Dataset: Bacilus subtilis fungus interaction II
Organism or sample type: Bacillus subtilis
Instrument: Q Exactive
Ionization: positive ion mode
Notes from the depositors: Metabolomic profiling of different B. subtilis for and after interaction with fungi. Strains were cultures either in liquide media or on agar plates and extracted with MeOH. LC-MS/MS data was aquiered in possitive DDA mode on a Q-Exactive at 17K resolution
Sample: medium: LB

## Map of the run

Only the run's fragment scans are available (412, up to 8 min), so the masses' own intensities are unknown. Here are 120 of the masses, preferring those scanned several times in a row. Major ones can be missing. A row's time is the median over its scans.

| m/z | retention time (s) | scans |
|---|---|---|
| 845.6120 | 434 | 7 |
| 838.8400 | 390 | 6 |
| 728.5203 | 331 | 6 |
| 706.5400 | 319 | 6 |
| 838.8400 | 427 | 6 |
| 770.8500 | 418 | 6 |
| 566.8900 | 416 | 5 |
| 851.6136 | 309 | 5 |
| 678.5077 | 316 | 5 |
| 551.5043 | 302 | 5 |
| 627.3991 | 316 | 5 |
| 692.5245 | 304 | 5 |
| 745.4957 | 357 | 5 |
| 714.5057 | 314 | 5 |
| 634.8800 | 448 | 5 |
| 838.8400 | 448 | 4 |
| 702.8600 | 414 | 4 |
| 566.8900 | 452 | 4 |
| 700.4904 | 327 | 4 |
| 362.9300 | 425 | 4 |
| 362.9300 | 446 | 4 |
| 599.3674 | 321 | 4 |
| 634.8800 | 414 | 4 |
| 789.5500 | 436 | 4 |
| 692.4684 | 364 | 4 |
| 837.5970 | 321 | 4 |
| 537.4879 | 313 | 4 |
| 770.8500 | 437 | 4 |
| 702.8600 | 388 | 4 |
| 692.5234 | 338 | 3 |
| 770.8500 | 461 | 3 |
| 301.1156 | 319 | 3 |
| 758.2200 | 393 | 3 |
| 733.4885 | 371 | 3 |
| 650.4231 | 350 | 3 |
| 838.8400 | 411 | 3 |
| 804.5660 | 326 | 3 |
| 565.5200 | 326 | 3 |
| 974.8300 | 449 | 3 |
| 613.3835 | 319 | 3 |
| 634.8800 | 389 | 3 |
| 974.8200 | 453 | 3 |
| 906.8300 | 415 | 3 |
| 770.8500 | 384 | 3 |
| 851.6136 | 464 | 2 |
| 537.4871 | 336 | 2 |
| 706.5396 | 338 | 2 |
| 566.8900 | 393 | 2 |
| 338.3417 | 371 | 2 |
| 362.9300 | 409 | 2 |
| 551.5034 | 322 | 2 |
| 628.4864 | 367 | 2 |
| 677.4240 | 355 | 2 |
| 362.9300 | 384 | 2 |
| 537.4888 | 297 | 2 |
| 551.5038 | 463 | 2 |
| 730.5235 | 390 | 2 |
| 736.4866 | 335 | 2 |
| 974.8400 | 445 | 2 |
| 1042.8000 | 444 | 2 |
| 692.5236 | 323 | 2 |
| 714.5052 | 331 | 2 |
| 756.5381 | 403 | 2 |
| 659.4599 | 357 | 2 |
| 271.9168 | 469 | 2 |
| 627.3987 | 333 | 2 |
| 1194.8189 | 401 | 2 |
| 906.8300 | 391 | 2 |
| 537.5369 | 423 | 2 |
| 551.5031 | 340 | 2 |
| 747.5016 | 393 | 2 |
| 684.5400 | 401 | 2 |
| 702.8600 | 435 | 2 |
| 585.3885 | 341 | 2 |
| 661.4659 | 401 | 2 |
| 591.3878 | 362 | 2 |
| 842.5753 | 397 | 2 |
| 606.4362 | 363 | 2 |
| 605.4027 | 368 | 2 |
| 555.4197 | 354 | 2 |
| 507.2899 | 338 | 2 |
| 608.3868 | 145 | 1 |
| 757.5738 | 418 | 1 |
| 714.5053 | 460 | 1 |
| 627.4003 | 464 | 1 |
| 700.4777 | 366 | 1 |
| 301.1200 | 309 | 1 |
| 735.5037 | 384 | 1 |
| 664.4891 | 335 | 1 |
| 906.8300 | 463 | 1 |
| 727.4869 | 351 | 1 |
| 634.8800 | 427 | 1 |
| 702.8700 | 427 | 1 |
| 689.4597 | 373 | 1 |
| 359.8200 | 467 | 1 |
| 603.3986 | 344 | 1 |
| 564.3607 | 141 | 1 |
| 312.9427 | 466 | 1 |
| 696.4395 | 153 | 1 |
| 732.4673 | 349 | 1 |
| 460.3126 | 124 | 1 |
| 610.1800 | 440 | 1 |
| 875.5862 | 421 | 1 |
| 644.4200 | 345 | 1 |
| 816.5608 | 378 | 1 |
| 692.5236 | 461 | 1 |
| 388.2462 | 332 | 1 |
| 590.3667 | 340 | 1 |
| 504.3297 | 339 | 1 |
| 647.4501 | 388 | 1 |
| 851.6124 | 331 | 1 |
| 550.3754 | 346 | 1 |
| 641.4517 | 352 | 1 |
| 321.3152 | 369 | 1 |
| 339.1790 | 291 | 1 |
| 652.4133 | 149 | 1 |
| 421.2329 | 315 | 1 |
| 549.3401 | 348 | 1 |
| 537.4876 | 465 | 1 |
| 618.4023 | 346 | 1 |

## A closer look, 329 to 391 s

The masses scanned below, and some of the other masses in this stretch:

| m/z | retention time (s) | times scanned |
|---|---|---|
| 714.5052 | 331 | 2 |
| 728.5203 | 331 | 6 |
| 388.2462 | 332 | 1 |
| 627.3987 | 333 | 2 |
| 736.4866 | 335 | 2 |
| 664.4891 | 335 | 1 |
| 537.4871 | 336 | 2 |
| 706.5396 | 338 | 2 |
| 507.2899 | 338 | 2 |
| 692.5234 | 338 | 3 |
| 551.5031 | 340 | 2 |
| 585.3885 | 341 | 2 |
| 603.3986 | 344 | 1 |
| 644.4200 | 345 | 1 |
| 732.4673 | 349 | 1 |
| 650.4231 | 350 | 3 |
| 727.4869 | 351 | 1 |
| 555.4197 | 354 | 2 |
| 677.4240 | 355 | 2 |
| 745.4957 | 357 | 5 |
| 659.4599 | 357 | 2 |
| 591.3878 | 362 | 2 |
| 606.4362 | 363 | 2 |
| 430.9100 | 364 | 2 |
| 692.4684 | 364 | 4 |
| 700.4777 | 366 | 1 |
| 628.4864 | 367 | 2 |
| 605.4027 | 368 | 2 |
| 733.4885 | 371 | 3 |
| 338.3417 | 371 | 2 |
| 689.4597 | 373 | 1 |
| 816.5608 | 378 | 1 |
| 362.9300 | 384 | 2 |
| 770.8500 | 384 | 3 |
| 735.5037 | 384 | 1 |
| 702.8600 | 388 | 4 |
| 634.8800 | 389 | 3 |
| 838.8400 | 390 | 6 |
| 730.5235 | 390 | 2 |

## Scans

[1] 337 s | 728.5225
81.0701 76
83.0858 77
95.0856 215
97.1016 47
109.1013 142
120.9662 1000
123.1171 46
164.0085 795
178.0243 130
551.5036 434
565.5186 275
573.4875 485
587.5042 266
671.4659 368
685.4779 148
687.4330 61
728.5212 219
The ion is C38H76NNaO8P+. Likely class: Glycerophospholipids.
Fragment ions:
m/z 81.0701 C6H9+
m/z 83.0858 C6H11+
m/z 95.0856 C7H11+
m/z 97.1016 C7H13+
m/z 109.1013 C8H13+
m/z 123.1171 C9H15+
m/z 164.0085 C2H8NNaO4P+
m/z 178.0243 C3H10NNaO4P+
m/z 685.4779 C36H71NaO8P+
m/z 728.5212 precursor

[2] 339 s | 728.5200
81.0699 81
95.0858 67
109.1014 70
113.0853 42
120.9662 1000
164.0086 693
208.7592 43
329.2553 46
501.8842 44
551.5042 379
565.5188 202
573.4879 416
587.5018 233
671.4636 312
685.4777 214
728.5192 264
The ion is C38H76NNaO8P+. Likely class: Glycerophospholipids.
Fragment ions:
m/z 81.0699 C6H9+
m/z 95.0858 C7H11+
m/z 109.1014 C8H13+
m/z 164.0086 C2H8NNaO4P+
m/z 587.5018 C36H68NaO4+
m/z 671.4636 C35H69NaO8P+
m/z 685.4777 C36H71NaO8P+
m/z 728.5192 precursor

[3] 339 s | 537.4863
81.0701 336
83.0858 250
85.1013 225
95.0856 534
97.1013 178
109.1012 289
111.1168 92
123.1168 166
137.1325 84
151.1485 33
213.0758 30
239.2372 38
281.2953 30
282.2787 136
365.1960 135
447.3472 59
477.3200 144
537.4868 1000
Fragments with one fitting formula: 151.1485 C11H19+, 137.1325 C10H17+, 123.1168 C9H15+, 111.1168 C8H15+, 109.1012 C8H13+, 97.1013 C7H13+, 95.0856 C7H11+, 85.1013 C6H13+, 83.0858 C6H11+, 81.0701 C6H9+. Formula candidates: C34H65O4+, score 0.16. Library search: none.

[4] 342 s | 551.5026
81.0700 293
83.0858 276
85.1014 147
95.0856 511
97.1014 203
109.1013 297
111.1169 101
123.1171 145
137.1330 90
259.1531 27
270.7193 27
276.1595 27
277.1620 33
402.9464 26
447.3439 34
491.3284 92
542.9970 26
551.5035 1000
Best ion formula, uncertain: C35H67O4+.
Fragment ions:
m/z 81.0700 C6H9+
m/z 83.0858 C6H11+
m/z 85.1014 C6H13+
m/z 95.0856 C7H11+
m/z 97.1014 C7H13+
m/z 109.1013 C8H13+
m/z 111.1169 C8H15+
m/z 123.1171 C9H15+
m/z 137.1330 C10H17+
m/z 551.5035 precursor

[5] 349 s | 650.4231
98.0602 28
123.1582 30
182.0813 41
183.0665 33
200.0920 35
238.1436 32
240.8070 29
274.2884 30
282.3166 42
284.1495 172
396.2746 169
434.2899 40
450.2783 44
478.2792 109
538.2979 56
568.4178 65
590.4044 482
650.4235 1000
C34H61NNaO9+; most likely C34H61NO9 as [M+Na]+. No structure assigned.
Fragment ions:
m/z 98.0602 C5H8NO+
m/z 182.0813 C9H12NO3+
m/z 200.0920 C9H14NO4+
m/z 238.1436 C13H20NO3+
m/z 282.3166 C19H40N+
m/z 284.1495 C14H22NO5+
m/z 478.2792 C24H41NNaO7+
m/z 538.2979 C26H45NNaO9+
m/z 568.4178 C30H59NNaO7+
m/z 590.4044 C32H57NNaO7+
m/z 650.4235 precursor

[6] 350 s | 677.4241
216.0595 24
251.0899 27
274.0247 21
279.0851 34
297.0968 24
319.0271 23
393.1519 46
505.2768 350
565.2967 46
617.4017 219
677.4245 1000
Precursor loses C2H4O2 to 617.4017. Formula candidates: C36H62NaO10+, score 0.27. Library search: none.

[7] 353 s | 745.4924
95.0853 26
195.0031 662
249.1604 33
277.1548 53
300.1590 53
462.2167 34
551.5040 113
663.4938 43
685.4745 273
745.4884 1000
Formula candidates: C42H70N2O7P+, score 0.10. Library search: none.

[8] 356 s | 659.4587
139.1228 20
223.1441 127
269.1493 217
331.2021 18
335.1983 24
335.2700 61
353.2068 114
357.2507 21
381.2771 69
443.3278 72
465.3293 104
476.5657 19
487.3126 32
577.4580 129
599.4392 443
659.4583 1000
C36H64N2NaO7+; most likely C36H64N2O7 as [M+Na]+. No structure assigned.
Fragment ions:
m/z 139.1228 C8H15N2+
m/z 223.1441 C12H19N2O2+
m/z 269.1493 C13H21N2O4+
m/z 357.2507 C20H34N2NaO2+
m/z 443.3278 C27H43N2O3+
m/z 465.3293 C24H46N2NaO5+
m/z 487.3126 C26H44N2NaO5+
m/z 599.4392 C34H60N2NaO5+
m/z 659.4583 precursor

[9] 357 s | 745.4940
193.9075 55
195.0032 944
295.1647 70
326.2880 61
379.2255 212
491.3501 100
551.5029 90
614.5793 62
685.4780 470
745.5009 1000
Best ion formula, uncertain: C38H75NaO10P+.
Fragment ions:
m/z 195.0032 C3H9NaO6P+
m/z 685.4780 C36H71NaO8P+
m/z 745.5009 precursor

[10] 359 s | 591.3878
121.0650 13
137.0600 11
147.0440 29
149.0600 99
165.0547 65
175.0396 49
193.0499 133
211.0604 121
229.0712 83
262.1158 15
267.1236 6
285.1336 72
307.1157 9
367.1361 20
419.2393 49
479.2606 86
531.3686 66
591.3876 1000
Best ion formula, uncertain: C32H56NaO8+.
Fragment ions:
m/z 121.0650 C8H9O+
m/z 137.0600 C8H9O2+
m/z 147.0440 C9H7O2+
m/z 149.0600 C9H9O2+
m/z 165.0547 C9H9O3+
m/z 175.0396 C10H7O3+
m/z 193.0499 C10H9O4+
m/z 211.0604 C10H11O5+
m/z 229.0712 C10H13O6+
m/z 267.1236 C14H19O5+
m/z 285.1336 C14H21O6+
m/z 307.1157 C14H20NaO6+
m/z 367.1361 C16H24NaO8+
m/z 419.2393 C22H36NaO6+
m/z 479.2606 C24H40NaO8+
m/z 591.3876 precursor

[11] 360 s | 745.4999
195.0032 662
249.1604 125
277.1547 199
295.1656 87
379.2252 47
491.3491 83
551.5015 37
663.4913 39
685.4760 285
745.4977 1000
Best ion formula, uncertain: C38H75NaO10P+.
Fragment ions:
m/z 195.0032 C3H9NaO6P+
m/z 277.1547 C11H27NaO4P+
m/z 663.4913 C34H73NaO8P+
m/z 685.4760 C36H71NaO8P+
m/z 745.4977 precursor

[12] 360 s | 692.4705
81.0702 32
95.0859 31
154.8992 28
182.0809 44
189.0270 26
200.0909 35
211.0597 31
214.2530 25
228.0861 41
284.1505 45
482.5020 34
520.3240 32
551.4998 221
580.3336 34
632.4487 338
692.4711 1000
C37H67NNaO9+; most likely C37H67NO9 as [M+Na]+. No structure assigned. A better scan would help confirm this.
Fragment ions:
m/z 81.0702 C6H9+
m/z 95.0859 C7H11+
m/z 182.0809 C9H12NO3+
m/z 200.0909 C9H14NO4+
m/z 211.0597 C10H11O5+
m/z 214.2530 C14H32N+
m/z 228.0861 C10H14NO5+
m/z 284.1505 C14H22NO5+
m/z 520.3240 C27H47NNaO7+
m/z 632.4487 C35H63NNaO7+
m/z 692.4711 precursor

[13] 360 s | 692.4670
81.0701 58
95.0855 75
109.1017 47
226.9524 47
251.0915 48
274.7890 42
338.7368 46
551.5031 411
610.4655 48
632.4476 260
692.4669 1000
Precursor loses C2H4O2 to 632.4476. Fragments with one fitting formula: 109.1017 C8H13+, 95.0855 C7H11+, 81.0701 C6H9+. No confident formula. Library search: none.

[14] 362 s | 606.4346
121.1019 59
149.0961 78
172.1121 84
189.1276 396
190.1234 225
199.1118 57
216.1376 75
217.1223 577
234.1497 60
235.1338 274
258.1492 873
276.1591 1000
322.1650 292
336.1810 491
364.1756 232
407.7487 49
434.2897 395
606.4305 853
Fragments with one fitting formula: 172.1121 C12H14N+, 121.1019 C9H13+. Formula candidates: C35H60NO7+, score 0.29. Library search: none.

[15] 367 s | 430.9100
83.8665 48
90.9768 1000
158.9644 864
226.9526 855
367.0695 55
Reads as salt cluster ion.

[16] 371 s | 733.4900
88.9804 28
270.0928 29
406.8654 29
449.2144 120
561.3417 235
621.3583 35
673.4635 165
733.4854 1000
Best ion formula, uncertain: C37H73NaO10P+. What was isolated is the M+2 isotope of that ion.

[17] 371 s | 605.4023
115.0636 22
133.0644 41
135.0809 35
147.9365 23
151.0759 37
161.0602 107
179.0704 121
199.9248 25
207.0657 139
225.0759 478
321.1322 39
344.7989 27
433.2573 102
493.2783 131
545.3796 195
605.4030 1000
Best ion formula, uncertain: C33H58NaO8+.
Fragment ions:
m/z 133.0644 C9H9O+
m/z 135.0809 C9H11O+
m/z 151.0759 C9H11O2+
m/z 161.0602 C10H9O2+
m/z 179.0704 C10H11O3+
m/z 207.0657 C11H11O4+
m/z 225.0759 C11H13O5+
m/z 433.2573 C23H38NaO6+
m/z 493.2783 C25H42NaO8+
m/z 545.3796 C31H54NaO6+
m/z 605.4030 precursor

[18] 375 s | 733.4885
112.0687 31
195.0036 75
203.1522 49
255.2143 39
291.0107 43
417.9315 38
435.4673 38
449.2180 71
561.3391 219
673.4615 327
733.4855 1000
Best ion formula, uncertain: C37H73NaO10P+. What was isolated is the M+2 isotope of that ion.

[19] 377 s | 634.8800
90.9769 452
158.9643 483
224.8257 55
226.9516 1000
Reads as salt cluster ion.

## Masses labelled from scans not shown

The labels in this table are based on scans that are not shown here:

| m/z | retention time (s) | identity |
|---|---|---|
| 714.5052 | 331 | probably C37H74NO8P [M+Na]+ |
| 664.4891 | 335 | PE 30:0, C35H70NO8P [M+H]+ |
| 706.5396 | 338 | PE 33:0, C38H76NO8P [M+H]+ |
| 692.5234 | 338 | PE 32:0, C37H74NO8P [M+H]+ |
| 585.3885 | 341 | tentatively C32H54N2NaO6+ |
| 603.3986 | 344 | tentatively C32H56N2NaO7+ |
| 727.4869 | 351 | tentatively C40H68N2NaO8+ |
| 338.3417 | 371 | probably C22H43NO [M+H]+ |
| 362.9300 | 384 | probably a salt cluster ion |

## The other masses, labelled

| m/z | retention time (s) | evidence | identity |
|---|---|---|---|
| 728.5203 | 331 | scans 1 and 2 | C38H76NNaO8P+ |
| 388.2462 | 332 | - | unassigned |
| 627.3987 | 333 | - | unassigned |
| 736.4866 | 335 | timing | probably [M+2Na-H]+ of the molecule that gives 692.5234 (PE 32:0) |
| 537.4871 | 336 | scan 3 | unassigned |
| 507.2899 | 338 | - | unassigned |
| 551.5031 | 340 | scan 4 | tentatively C35H67O4+ |
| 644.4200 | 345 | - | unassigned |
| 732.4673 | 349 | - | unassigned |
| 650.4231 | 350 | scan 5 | probably C34H61NO9 [M+Na]+ |
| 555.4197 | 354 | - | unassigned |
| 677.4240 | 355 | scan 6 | unassigned |
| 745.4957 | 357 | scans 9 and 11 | tentatively C38H75NaO10P+ |
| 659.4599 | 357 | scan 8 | probably C36H64N2O7 [M+Na]+ |
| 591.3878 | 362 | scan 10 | tentatively C32H56NaO8+ |
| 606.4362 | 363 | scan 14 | unassigned |
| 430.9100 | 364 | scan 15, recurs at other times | probably a salt cluster ion (perhaps background, or a peak's tail) |
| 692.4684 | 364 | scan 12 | probably C37H67NO9 [M+Na]+ |
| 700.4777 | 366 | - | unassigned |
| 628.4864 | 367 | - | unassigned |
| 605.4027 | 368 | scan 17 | tentatively C33H58NaO8+ |
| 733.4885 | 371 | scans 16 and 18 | perhaps an isotope peak of C37H73NaO10P+ |
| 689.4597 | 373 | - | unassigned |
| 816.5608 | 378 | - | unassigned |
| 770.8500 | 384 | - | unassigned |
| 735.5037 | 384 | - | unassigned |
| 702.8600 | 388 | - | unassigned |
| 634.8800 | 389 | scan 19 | probably a salt cluster ion |
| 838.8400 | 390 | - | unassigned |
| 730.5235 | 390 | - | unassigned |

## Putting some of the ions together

- At 338 s, 2 masses probably come from one molecule, PE 32:0 (C37H74NO8P): 692.5234 [M+H]+ and 736.4866 [M+2Na-H]+.